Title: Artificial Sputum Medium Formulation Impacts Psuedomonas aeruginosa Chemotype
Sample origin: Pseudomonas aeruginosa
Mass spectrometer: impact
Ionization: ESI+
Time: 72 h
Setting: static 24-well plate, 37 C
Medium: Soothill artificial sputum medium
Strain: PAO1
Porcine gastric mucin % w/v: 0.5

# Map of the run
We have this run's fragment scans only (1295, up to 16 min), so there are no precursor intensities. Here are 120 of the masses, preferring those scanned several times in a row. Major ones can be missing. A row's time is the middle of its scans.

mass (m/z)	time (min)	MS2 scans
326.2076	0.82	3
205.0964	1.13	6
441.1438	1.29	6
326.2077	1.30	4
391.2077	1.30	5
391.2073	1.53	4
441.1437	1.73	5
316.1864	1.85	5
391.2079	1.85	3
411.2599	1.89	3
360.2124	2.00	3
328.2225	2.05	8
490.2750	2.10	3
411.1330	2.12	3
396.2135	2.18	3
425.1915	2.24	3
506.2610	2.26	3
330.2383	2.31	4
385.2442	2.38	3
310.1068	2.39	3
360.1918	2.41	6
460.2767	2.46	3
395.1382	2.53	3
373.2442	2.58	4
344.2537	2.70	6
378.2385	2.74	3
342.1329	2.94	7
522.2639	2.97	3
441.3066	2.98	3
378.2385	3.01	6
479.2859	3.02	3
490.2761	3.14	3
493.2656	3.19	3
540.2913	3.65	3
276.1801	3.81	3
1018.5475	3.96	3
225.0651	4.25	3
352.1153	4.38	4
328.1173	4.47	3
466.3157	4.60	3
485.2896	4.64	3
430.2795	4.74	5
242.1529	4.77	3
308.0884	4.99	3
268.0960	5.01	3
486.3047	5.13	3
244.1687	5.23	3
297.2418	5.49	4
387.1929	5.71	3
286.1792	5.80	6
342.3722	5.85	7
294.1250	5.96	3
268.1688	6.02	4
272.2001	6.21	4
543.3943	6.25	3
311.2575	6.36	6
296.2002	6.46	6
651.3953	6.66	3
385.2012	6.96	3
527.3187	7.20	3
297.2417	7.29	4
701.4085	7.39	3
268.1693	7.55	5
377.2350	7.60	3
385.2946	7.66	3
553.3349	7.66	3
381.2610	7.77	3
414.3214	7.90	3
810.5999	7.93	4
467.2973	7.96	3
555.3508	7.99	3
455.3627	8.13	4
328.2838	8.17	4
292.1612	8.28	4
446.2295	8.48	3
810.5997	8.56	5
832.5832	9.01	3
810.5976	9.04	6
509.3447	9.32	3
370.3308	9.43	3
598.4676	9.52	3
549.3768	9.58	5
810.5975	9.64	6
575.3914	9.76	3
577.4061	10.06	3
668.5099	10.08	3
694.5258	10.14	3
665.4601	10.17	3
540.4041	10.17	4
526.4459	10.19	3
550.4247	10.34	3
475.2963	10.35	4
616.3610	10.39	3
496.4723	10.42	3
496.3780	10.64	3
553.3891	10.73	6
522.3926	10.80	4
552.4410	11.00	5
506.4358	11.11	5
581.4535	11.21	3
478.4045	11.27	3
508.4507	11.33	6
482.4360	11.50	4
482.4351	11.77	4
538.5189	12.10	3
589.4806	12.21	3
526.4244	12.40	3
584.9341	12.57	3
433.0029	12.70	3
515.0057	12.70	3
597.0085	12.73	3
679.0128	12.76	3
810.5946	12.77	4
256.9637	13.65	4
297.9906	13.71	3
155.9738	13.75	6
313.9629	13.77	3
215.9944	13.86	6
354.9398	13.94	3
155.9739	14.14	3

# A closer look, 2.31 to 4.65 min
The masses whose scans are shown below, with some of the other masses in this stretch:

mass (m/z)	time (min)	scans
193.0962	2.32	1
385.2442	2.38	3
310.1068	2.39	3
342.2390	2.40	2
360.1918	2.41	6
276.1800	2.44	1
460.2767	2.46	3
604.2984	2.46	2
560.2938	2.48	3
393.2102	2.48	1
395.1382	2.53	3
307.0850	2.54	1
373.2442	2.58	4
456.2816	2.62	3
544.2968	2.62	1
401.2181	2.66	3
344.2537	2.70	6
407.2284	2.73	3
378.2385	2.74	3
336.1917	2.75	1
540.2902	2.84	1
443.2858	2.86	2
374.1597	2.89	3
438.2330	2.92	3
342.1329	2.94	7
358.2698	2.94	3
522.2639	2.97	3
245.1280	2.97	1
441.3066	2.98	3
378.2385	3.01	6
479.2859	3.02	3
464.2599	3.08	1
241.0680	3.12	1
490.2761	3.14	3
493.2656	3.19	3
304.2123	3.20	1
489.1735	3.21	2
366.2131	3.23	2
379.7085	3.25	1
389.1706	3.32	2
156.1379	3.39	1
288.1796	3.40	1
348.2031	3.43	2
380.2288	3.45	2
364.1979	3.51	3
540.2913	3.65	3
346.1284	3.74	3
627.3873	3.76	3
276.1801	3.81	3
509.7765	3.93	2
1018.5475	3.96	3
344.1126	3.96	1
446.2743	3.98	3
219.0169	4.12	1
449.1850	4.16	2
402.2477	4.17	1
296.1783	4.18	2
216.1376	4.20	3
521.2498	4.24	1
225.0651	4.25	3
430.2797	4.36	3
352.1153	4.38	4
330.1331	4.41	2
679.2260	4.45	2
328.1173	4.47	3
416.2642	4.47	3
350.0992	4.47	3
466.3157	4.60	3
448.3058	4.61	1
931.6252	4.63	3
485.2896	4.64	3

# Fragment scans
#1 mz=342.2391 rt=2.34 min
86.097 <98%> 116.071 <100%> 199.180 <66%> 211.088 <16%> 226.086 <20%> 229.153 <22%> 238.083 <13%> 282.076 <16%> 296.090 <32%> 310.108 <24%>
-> Ion C17H32N3O4+, likely [M+H]+ of C17H31N3O4; structure open. Estimated probability 0.78.
Annotated peaks: 229.153 C11H21N2O3+; 199.180 C11H23N2O+; 116.071 C5H10NO2+; 86.097 C5H12N+
Structure candidates for C17H31N3O4 [M+H]+, most likely first: Ile-Leu-Pro, CCC(C)C(N)C(=O)NC(CC(C)C)C(=O)N1CCCC1C(=O)O: 20%; Leu-Ile-Pro, CCC(C)C(NC(=O)C(N)CC(C)C)C(=O)N1CCCC1C(=O)O: 16%; Ile-Ile-Pro, CCC(C)C(N)C(=O)NC(C(=O)N1CCCC1C(=O)O)C(C)CC: 16%; Leu-Leu-Pro, CC(C)CC(N)C(=O)NC(CC(C)C)C(=O)N1CCCC1C(=O)O: 15%; other: 33%

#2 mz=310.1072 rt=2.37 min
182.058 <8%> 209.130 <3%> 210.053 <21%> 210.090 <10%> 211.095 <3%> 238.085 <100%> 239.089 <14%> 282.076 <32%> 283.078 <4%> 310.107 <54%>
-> Ion formula probably C18H16NO4+. Estimated probability 0.58.
Annotated peaks: 310.107 precursor; 282.076 C16H12NO4+ loss of C2H4; 238.085 C15H12NO2+ loss of C3H4O2; 210.090 C14H12NO+; 210.053 C13H8NO2+; 182.058 C12H8NO+

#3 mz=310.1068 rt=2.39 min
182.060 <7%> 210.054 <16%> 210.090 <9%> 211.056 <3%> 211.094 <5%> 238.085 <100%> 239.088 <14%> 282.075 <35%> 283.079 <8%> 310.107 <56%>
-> Ion formula probably C18H16NO4+. Estimated probability 0.58.
Annotated peaks: 310.107 precursor; 282.075 C16H12NO4+ loss of C2H4; 238.085 C15H12NO2+ loss of C3H4O2; 210.090 C14H12NO+; 210.054 C13H8NO2+; 182.060 C12H8NO+

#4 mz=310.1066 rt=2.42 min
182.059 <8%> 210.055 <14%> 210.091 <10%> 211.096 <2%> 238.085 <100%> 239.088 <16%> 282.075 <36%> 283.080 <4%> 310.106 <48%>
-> Ion formula probably C18H16NO4+. Estimated probability 0.58.
Annotated peaks: 310.106 precursor; 282.075 C16H12NO4+ loss of C2H4; 238.085 C15H12NO2+ loss of C3H4O2; 210.091 C14H12NO+; 210.055 C13H8NO2+; 182.059 C12H8NO+

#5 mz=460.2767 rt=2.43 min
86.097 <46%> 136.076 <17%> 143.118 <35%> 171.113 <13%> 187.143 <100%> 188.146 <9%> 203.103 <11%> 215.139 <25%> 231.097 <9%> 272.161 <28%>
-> Ion formula probably C20H38N5O7+. Estimated probability 0.50.
Annotated peaks: 231.097 C9H15N2O5+; 215.139 C10H19N2O3+; 203.103 C8H15N2O4+; 187.143 C9H19N2O2+; 171.113 C8H15N2O2+; 143.118 C7H15N2O+; 136.076 C8H10NO+; 86.097 C5H12N+

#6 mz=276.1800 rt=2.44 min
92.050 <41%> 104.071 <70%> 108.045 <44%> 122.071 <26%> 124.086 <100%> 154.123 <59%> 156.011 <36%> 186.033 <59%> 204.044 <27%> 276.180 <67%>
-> Ion formula probably C13H26NO5+.

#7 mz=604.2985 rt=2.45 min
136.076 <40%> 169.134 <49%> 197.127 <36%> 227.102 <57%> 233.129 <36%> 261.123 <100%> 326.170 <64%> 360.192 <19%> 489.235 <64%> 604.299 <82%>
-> Likely beta-casochemotide-1, CC(C)C(NC(=O)C1CCCN1C(=O)C(N)Cc1ccc(O)cc1)C(=O)NC(CCC(=O)O)C(=O)N1CCCC1C(=O)O or a close isomer (C29H41N5O9, [M+H]+). Estimated probability 0.72. Class: Polypeptides.
Annotated peaks: 604.299 precursor; 489.235 C24H33N4O7+; 360.192 C19H26N3O4+; 326.170 C15H24N3O5+; 261.123 C14H17N2O3+; 233.129 C13H17N2O2+; 227.102 C10H15N2O4+; 197.127 C10H17N2O2+; 169.134 C9H17N2O+; 136.076 C8H10NO+

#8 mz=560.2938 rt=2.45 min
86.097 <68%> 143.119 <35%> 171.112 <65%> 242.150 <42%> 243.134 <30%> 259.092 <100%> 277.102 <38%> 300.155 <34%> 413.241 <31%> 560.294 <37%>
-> Ion formula probably C24H42N5O10+. Estimated probability 0.59.
Annotated peaks: 560.294 precursor; 300.155 C13H22N3O5+; 259.092 C10H15N2O6+; 243.134 C11H19N2O4+; 242.150 C11H20N3O3+; 171.112 C8H15N2O2+; 143.119 C7H15N2O+; 86.097 C5H12N+

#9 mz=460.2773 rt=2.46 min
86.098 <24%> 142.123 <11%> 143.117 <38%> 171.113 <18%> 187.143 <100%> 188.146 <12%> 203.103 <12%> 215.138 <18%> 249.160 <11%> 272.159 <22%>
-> Ion formula probably C20H38N5O7+. Estimated probability 0.50.
Annotated peaks: 272.159 C12H22N3O4+; 249.160 C14H21N2O2+; 215.138 C10H19N2O3+; 203.103 C8H15N2O4+; 187.143 C9H19N2O2+; 171.113 C8H15N2O2+; 143.117 C7H15N2O+; 142.123 C8H16NO+

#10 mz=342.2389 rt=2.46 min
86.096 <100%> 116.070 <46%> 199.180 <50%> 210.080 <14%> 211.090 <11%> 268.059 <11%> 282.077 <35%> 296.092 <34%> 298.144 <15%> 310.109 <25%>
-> Ion C17H32N3O4+, likely [M+H]+ of C17H31N3O4; structure open. Estimated probability 0.82.
Annotated peaks: 199.180 C11H23N2O+; 116.070 C5H10NO2+; 86.096 C5H12N+
Structure candidates for C17H31N3O4 [M+H]+, most likely first: Leu-Leu-Pro, CC(C)CC(N)C(=O)NC(CC(C)C)C(=O)N1CCCC1C(=O)O: 22%; Ile-Ile-Pro, CCC(C)C(N)C(=O)NC(C(=O)N1CCCC1C(=O)O)C(C)CC: 18%; Ile-Leu-Pro, CCC(C)C(N)C(=O)NC(CC(C)C)C(=O)N1CCCC1C(=O)O: 16%; Leu-Ile-Pro, CCC(C)C(NC(=O)C(N)CC(C)C)C(=O)N1CCCC1C(=O)O: 10%; other: 34%

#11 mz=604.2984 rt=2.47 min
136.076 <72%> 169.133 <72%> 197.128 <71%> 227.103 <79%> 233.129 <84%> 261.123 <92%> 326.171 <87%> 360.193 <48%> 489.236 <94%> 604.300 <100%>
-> Likely beta-casochemotide-1, CC(C)C(NC(=O)C1CCCN1C(=O)C(N)Cc1ccc(O)cc1)C(=O)NC(CCC(=O)O)C(=O)N1CCCC1C(=O)O or a close isomer (C29H41N5O9, [M+H]+). Estimated probability 0.72. Class: Polypeptides.
Annotated peaks: 604.300 precursor; 326.171 C15H24N3O5+; 261.123 C14H17N2O3+; 233.129 C13H17N2O2+; 227.103 C10H15N2O4+; 197.128 C10H17N2O2+; 169.133 C9H17N2O+; 136.076 C8H10NO+

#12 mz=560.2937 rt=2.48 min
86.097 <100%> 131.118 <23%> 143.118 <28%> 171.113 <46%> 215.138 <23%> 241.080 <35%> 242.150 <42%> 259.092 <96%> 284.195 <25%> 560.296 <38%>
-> Ion formula probably C24H42N5O10+. Estimated probability 0.59.
Annotated peaks: 560.296 precursor; 284.195 C14H26N3O3+; 259.092 C10H15N2O6+; 242.150 C11H20N3O3+; 241.080 C10H13N2O5+; 215.138 C10H19N2O3+; 171.113 C8H15N2O2+; 143.118 C7H15N2O+; 131.118 C6H15N2O+; 86.097 C5H12N+

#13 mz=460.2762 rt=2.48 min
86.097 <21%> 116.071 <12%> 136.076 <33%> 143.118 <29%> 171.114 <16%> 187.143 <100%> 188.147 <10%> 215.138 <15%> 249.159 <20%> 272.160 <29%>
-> Ion formula probably C20H38N5O7+. Estimated probability 0.50.
Annotated peaks: 272.160 C12H22N3O4+; 249.159 C14H21N2O2+; 215.138 C10H19N2O3+; 187.143 C9H19N2O2+; 143.118 C7H15N2O+; 136.076 C8H10NO+; 116.071 C5H10NO2+; 86.097 C5H12N+

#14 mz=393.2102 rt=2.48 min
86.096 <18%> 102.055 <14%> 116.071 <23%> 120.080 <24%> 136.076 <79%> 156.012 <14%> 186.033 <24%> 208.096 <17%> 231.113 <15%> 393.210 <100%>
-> Low-mass fragments fit 136.076 C8H10NO+, 120.080 C8H10N+, 116.071 C5H10NO2+, 102.055 C4H8NO2+, 86.096 C5H12N+.

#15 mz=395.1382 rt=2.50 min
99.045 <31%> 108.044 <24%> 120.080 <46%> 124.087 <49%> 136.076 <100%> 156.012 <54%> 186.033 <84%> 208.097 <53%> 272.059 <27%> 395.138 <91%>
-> Ion formula probably C17H23N4O5S+. Estimated probability 0.56.
Annotated peaks: 395.138 precursor; 272.059 C11H14NO5S+; 208.097 C11H14NO3+; 156.012 C6H6NO2S+; 136.076 C8H10NO+; 124.087 C6H10N3+; 120.080 C8H10N+; 108.044 C6H6NO+

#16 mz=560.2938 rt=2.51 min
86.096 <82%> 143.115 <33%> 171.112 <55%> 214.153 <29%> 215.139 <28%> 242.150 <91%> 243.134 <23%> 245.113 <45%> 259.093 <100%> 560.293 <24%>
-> Ion formula probably C24H42N5O10+. Estimated probability 0.59.
Annotated peaks: 560.293 precursor; 259.093 C10H15N2O6+; 245.113 C10H17N2O5+; 243.134 C11H19N2O4+; 242.150 C11H20N3O3+; 215.139 C10H19N2O3+; 214.153 C10H20N3O2+; 171.112 C8H15N2O2+; 86.096 C5H12N+

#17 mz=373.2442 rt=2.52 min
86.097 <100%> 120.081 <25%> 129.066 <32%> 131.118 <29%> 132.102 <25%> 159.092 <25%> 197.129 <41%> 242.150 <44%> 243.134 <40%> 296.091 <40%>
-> Ion formula probably C17H33N4O5+. Estimated probability 0.56.
Annotated peaks: 243.134 C11H19N2O4+; 242.150 C11H20N3O3+; 132.102 C6H14NO2+; 131.118 C6H15N2O+; 129.066 C5H9N2O2+; 120.081 C8H10N+; 86.097 C5H12N+

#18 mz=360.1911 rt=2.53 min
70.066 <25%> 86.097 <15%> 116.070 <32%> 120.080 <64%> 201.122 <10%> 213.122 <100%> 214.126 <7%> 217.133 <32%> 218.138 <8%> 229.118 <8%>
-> Likely Phe-Pro-Pro, NC(Cc1ccccc1)C(=O)N1CCCC1C(=O)N1CCCC1C(=O)O or a close isomer (C19H25N3O4, [M+H]+). Estimated probability 0.72. Class: Polypeptides.
Annotated peaks: 229.118 C10H17N2O4+; 217.133 C13H17N2O+; 213.122 C10H17N2O3+; 201.122 C9H17N2O3+; 120.080 C8H10N+; 116.070 C5H10NO2+; 86.097 C5H12N+; 70.066 C4H8N+

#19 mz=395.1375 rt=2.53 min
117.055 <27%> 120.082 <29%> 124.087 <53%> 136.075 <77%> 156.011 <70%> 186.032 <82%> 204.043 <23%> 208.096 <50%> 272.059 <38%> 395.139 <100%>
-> Ion formula probably C17H23N4O5S+. Estimated probability 0.56.
Annotated peaks: 395.139 precursor; 272.059 C11H14NO5S+; 208.096 C11H14NO3+; 156.011 C6H6NO2S+; 136.075 C8H10NO+; 124.087 C6H10N3+; 117.055 C5H9O3+

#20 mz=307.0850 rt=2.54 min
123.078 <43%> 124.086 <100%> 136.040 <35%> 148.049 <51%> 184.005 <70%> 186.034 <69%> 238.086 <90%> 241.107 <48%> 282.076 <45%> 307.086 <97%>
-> Tentatively Cc1cc(C)nc(NS(=O)(=O)c2ccc(NC=O)cc2)n1 (C13H14N4O3S, [M+H]+). Estimated probability 0.55. Class: Benzene and substituted derivatives.
Annotated peaks: 307.086 precursor; 282.076 C11H14N4O3S+•; 241.107 C13H13N4O+ loss of H2O2S; 238.086 C10H14N4OS+•; 186.034 C6H8N3O2S+; 148.049 C7H6N3O+; 136.040 C7H6NO2+; 124.086 C6H10N3+; 123.078 C6H9N3+•
Structure candidates for C13H14N4O3S [M+H]+, most likely first: Cc1cc(C)nc(NS(=O)(=O)c2ccc(NC=O)cc2)n1: 55%; formylsulfamethin, Cc1cc(NS(=O)(=O)c2ccc(NC=O)cc2)nc(C)n1: 3%; other: 42%

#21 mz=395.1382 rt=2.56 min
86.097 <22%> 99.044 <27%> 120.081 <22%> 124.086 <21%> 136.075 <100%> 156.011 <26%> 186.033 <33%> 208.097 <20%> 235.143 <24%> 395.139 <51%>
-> Ion formula probably C17H23N4O5S+. Estimated probability 0.56.
Annotated peaks: 395.139 precursor; 235.143 C13H19N2O2+; 208.097 C11H14NO3+; 156.011 C6H6NO2S+; 136.075 C8H10NO+; 124.086 C6H10N3+; 120.081 C8H10N+; 99.044 C5H7O2+; 86.097 C5H12N+

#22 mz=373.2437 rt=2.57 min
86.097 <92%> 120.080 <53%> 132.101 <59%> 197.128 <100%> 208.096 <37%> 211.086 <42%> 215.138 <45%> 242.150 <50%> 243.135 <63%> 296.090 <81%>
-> Ion formula probably C17H33N4O5+. Estimated probability 0.56.
Annotated peaks: 243.135 C11H19N2O4+; 242.150 C11H20N3O3+; 215.138 C10H19N2O3+; 197.128 C10H17N2O2+; 132.101 C6H14NO2+; 120.080 C8H10N+; 86.097 C5H12N+

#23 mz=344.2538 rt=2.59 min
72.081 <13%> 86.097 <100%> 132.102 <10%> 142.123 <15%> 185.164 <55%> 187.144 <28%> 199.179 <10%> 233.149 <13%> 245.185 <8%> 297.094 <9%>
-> Tentatively Val-Ile-Ile, CCC(C)C(NC(=O)C(NC(=O)C(N)C(C)C)C(C)CC)C(=O)O or a related isomer (C17H33N3O4, [M+H]+). Estimated probability 0.51.
Annotated peaks: 245.185 C12H25N2O3+ loss of C5H9NO; 233.149 C10H21N2O4+; 199.179 C11H23N2O+; 187.144 C9H19N2O2+; 185.164 C10H21N2O+; 142.123 C8H16NO+; 132.102 C6H14NO2+; 86.097 C5H12N+; 72.081 C4H10N+

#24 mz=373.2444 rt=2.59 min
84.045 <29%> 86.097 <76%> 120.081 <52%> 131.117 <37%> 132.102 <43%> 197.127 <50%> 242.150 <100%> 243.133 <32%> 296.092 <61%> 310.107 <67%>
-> Ion formula probably C17H33N4O5+. Estimated probability 0.56.
Annotated peaks: 243.133 C11H19N2O4+; 242.150 C11H20N3O3+; 197.127 C10H17N2O2+; 132.102 C6H14NO2+; 131.117 C6H15N2O+; 120.081 C8H10N+; 86.097 C5H12N+; 84.045 C4H6NO+

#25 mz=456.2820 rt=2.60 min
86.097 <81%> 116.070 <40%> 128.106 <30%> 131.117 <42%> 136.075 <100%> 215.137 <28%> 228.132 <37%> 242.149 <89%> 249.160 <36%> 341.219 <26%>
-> Ion C21H38N5O6+, likely [M+H]+ of C21H37N5O6; structure open. Estimated probability 0.77.
Annotated peaks: 249.160 C14H21N2O2+; 242.149 C11H20N3O3+; 228.132 C10H18N3O3+; 136.075 C8H10NO+; 131.117 C6H15N2O+; 128.106 C7H14NO+; 116.070 C5H10NO2+; 86.097 C5H12N+

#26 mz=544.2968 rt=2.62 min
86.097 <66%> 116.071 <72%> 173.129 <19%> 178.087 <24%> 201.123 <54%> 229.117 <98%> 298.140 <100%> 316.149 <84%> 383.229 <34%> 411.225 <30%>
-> Ion C24H42N5O9+, likely [M+H]+ of C24H41N5O9; structure open. Estimated probability 0.91. Class: Polypeptides.
Annotated peaks: 316.149 C13H22N3O6+; 298.140 C13H20N3O5+; 229.117 C10H17N2O4+; 201.123 C9H17N2O3+; 178.087 C10H12NO2+; 173.129 C8H17N2O2+; 116.071 C5H10NO2+; 86.097 C5H12N+
Structure candidates for C24H41N5O9 [M+H]+, most likely first: CCC(C)C(NC(=O)C(CC(=O)O)NC(=O)C(CO)NC(=O)C(N)CC(C)C)C(=O)N1CCCC1C(=O)O (in silico): 8%; CCC(C)C(NC(=O)C(N)CC(=O)O)C(=O)NC(CO)C(=O)NC(C(=O)N1CCCC1C(=O)O)C(C)CC (in silico): 3%; other: 89%

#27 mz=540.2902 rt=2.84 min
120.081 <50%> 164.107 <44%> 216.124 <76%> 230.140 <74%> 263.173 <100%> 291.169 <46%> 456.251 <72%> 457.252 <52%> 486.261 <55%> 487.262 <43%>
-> Neutral losses: 3 H2O to 486.261. Low-mass fragments fit 120.081 C8H10N+.

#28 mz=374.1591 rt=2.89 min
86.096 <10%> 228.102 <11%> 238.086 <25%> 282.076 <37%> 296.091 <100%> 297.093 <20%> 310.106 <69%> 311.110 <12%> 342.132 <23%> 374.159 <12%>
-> Ion C20H24NO6+, likely [M+H]+ of C20H23NO6; structure open. Estimated probability 0.91.
Annotated peaks: 374.159 precursor; 342.132 C19H20NO5+ loss of CH4O; 310.106 C18H16NO4+; 296.091 C17H14NO4+; 238.086 C15H12NO2+; 228.102 C14H14NO2+; 86.096 C5H12N+

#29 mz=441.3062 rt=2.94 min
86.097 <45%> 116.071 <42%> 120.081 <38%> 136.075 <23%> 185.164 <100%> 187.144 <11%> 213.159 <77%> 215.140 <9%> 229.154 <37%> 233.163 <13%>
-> Ion C22H41N4O5+, likely [M+H]+ of C22H40N4O5; structure open. Estimated probability 0.94.
Annotated peaks: 233.163 C14H21N2O+; 229.154 C11H21N2O3+; 213.159 C11H21N2O2+; 187.144 C9H19N2O2+; 185.164 C10H21N2O+; 136.075 C8H10NO+; 120.081 C8H10N+; 116.071 C5H10NO2+; 86.097 C5H12N+

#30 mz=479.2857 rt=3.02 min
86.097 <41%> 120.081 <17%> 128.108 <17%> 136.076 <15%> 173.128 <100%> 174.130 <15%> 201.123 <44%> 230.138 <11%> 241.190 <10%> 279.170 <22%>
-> Ion C24H39N4O6+, likely [M+H]+ of C24H38N4O6; structure open. Estimated probability 0.95. Class: Polypeptides.
Annotated peaks: 279.170 C15H23N2O3+; 241.190 C13H25N2O2+; 230.138 C11H20NO4+; 201.123 C9H17N2O3+; 173.128 C8H17N2O2+; 136.076 C8H10NO+; 128.108 C7H14NO+; 120.081 C8H10N+; 86.097 C5H12N+
Structure candidates for C24H38N4O6 [M+H]+, most likely first: CCC(C)C(NC(=O)C(NC(=O)C(N)C(C)O)C(C)C)C(=O)NC(Cc1ccccc1)C(=O)O (in silico): 14%; CC(C)CC(NC(=O)C(NC(=O)C(N)C(C)O)C(C)C)C(=O)NC(Cc1ccccc1)C(=O)O (in silico): 5%; other: 81%

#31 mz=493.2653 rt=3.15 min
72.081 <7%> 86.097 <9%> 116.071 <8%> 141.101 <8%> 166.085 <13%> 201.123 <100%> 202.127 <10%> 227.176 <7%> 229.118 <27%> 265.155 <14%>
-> Composition C24H37N4O7+; not identified further. Estimated probability 0.94. Class: Polypeptides.
Annotated peaks: 265.155 C14H21N2O3+; 229.118 C10H17N2O4+; 227.176 C12H23N2O2+; 201.123 C9H17N2O3+; 166.085 C9H12NO2+; 141.101 C7H13N2O+; 116.071 C5H10NO2+; 72.081 C4H10N+

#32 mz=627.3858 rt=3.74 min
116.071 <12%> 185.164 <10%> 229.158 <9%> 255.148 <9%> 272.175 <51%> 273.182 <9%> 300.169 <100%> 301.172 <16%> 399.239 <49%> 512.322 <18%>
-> Ion C33H51N6O6+, likely [M+H]+ of C33H50N6O6; structure open. Estimated probability 0.93. Class: Polypeptides.
Annotated peaks: 512.322 C28H42N5O4+; 399.239 C22H31N4O3+; 300.169 C17H22N3O2+; 272.175 C16H22N3O+; 255.148 C16H19N2O+; 229.158 C16H21O+; 185.164 C10H21N2O+; 116.071 C5H10NO2+

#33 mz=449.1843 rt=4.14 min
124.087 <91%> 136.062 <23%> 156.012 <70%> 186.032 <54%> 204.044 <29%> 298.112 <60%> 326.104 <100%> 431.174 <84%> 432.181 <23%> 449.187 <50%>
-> Ion C21H29N4O5S+, likely [M+H]+ of C21H28N4O5S; structure open. Estimated probability 0.91. Class: Benzene and substituted derivatives.
Annotated peaks: 449.187 precursor; 432.181 C21H28N4O4S+•; 431.174 C21H27N4O4S+ loss of H2O; 326.104 C15H20NO5S+; 298.112 C14H20NO4S+; 136.062 C7H8N2O+•; 124.087 C6H10N3+
Structure candidates for C21H28N4O5S [M+H]+, most likely first: Cc1cc(C)nc(NS(=O)(=O)c2ccc(NC(=O)CCCCCCCC(=O)O)cc2)n1 (in silico): 20%; other: 80%

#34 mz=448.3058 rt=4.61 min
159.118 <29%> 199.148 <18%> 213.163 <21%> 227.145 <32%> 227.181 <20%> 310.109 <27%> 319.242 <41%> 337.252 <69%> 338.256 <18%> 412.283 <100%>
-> [M+H-H2O]+ of C26H43NO6: glycocholic acid, CC(CCC(=O)NCC(=O)O)C1CCC2C3C(O)CC4CC(O)CCC4(C)C3CC(O)C12C, or an isomer much like it. Estimated probability 0.97. Class: Steroids and steroid derivatives.
Annotated peaks: 412.283 C26H38NO3+ loss of 2 H2O; 337.252 C24H33O+; 319.242 C24H31+; 213.163 C16H21+; 199.148 C15H19+
Structure candidates for C26H43NO6 [M+H-H2O]+, most likely first: glycocholic acid, CC(CCC(=O)NCC(=O)O)C1CCC2C3C(O)CC4CC(O)CCC4(C)C3CC(O)C12C: 48%; CC(CCC(=O)NCC(=O)O)C1CCC2C3(O)CCC4CC(O)CCC4(C)C3CC(O)C12C: 8%; other: 44%

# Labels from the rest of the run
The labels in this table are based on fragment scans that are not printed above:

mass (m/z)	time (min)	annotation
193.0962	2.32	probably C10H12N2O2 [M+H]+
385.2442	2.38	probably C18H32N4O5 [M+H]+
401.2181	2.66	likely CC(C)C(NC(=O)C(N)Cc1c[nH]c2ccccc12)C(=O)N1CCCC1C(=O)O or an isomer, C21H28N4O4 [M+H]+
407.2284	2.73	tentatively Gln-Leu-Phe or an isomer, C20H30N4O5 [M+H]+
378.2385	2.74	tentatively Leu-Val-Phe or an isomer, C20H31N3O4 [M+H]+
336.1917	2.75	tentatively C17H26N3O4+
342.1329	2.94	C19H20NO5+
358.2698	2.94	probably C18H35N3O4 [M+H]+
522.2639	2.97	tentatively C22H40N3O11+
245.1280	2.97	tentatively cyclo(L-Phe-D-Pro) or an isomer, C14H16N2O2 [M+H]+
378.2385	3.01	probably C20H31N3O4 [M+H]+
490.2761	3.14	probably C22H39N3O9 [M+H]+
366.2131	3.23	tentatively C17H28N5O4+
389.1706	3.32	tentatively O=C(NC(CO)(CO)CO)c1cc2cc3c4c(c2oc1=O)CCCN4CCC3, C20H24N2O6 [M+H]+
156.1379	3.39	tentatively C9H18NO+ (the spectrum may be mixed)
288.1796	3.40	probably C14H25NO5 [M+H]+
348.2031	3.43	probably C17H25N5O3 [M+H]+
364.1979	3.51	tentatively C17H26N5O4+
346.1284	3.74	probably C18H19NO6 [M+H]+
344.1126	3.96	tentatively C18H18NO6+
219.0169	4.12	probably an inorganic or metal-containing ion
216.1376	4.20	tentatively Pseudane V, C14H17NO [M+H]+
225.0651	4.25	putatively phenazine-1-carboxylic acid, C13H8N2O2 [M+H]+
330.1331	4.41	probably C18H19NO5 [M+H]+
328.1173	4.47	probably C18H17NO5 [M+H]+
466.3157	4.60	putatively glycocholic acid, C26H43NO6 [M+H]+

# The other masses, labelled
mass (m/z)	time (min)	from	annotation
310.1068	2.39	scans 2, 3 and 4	tentatively C18H16NO4+
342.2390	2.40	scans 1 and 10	probably C17H31N3O4 [M+H]+
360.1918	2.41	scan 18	likely Phe-Pro-Pro or an isomer, C19H25N3O4 [M+H]+
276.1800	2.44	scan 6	tentatively C13H26NO5+
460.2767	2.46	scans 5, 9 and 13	tentatively C20H38N5O7+
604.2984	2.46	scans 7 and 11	likely beta-casochemotide-1 or an isomer, C29H41N5O9 [M+H]+
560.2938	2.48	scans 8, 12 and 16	tentatively C24H42N5O10+
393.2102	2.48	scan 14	unassigned
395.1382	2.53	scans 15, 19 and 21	tentatively C17H23N4O5S+
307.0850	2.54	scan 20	tentatively Cc1cc(C)nc(NS(=O)(=O)c2ccc(NC=O)cc2)n1, C13H14N4O3S [M+H]+
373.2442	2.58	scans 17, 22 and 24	tentatively C17H33N4O5+
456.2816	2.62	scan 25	probably C21H37N5O6 [M+H]+
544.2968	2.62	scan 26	probably C24H41N5O9 [M+H]+
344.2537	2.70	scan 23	tentatively Val-Ile-Ile or an isomer, C17H33N3O4 [M+H]+
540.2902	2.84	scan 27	unassigned
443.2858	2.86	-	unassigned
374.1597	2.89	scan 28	probably C20H23NO6 [M+H]+
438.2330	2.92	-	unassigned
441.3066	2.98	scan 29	probably C22H40N4O5 [M+H]+
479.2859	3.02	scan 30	probably C24H38N4O6 [M+H]+
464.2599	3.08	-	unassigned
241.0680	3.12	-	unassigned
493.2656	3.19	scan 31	C24H37N4O7+
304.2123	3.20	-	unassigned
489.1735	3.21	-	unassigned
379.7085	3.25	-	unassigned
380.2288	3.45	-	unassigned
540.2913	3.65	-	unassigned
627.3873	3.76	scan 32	probably C33H50N6O6 [M+H]+
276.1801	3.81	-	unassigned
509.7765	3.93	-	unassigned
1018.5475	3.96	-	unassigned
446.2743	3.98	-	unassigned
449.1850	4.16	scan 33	probably C21H28N4O5S [M+H]+
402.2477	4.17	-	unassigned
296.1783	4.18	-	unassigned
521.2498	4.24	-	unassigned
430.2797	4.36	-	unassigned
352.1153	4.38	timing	probably [M+Na]+ of the molecule that gives 330.1331 (C18H19NO5)
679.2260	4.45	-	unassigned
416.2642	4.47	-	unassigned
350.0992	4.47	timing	probably [M+Na]+ of the molecule that gives 328.1173 (C18H17NO5)
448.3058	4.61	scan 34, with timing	probably [M+H-H2O]+ of the molecule that gives 466.3157 (putatively glycocholic acid)
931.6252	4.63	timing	probably [2M+H]+ of the molecule that gives 466.3157 (putatively glycocholic acid)
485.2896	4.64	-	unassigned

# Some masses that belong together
- At 4.41 min, 2 masses probably come from one molecule, C18H19NO5: 330.1331 [M+H]+ and 352.1153 [M+Na]+.
- At 4.47 min, 2 masses probably come from one molecule, C18H17NO5: 328.1173 [M+H]+ and 350.0992 [M+Na]+.
- At 4.60 min, 3 masses probably come from one molecule, putatively glycocholic acid (C26H43NO6): 466.3157 [M+H]+, 448.3058 [M+H-H2O]+ and 931.6252 [2M+H]+.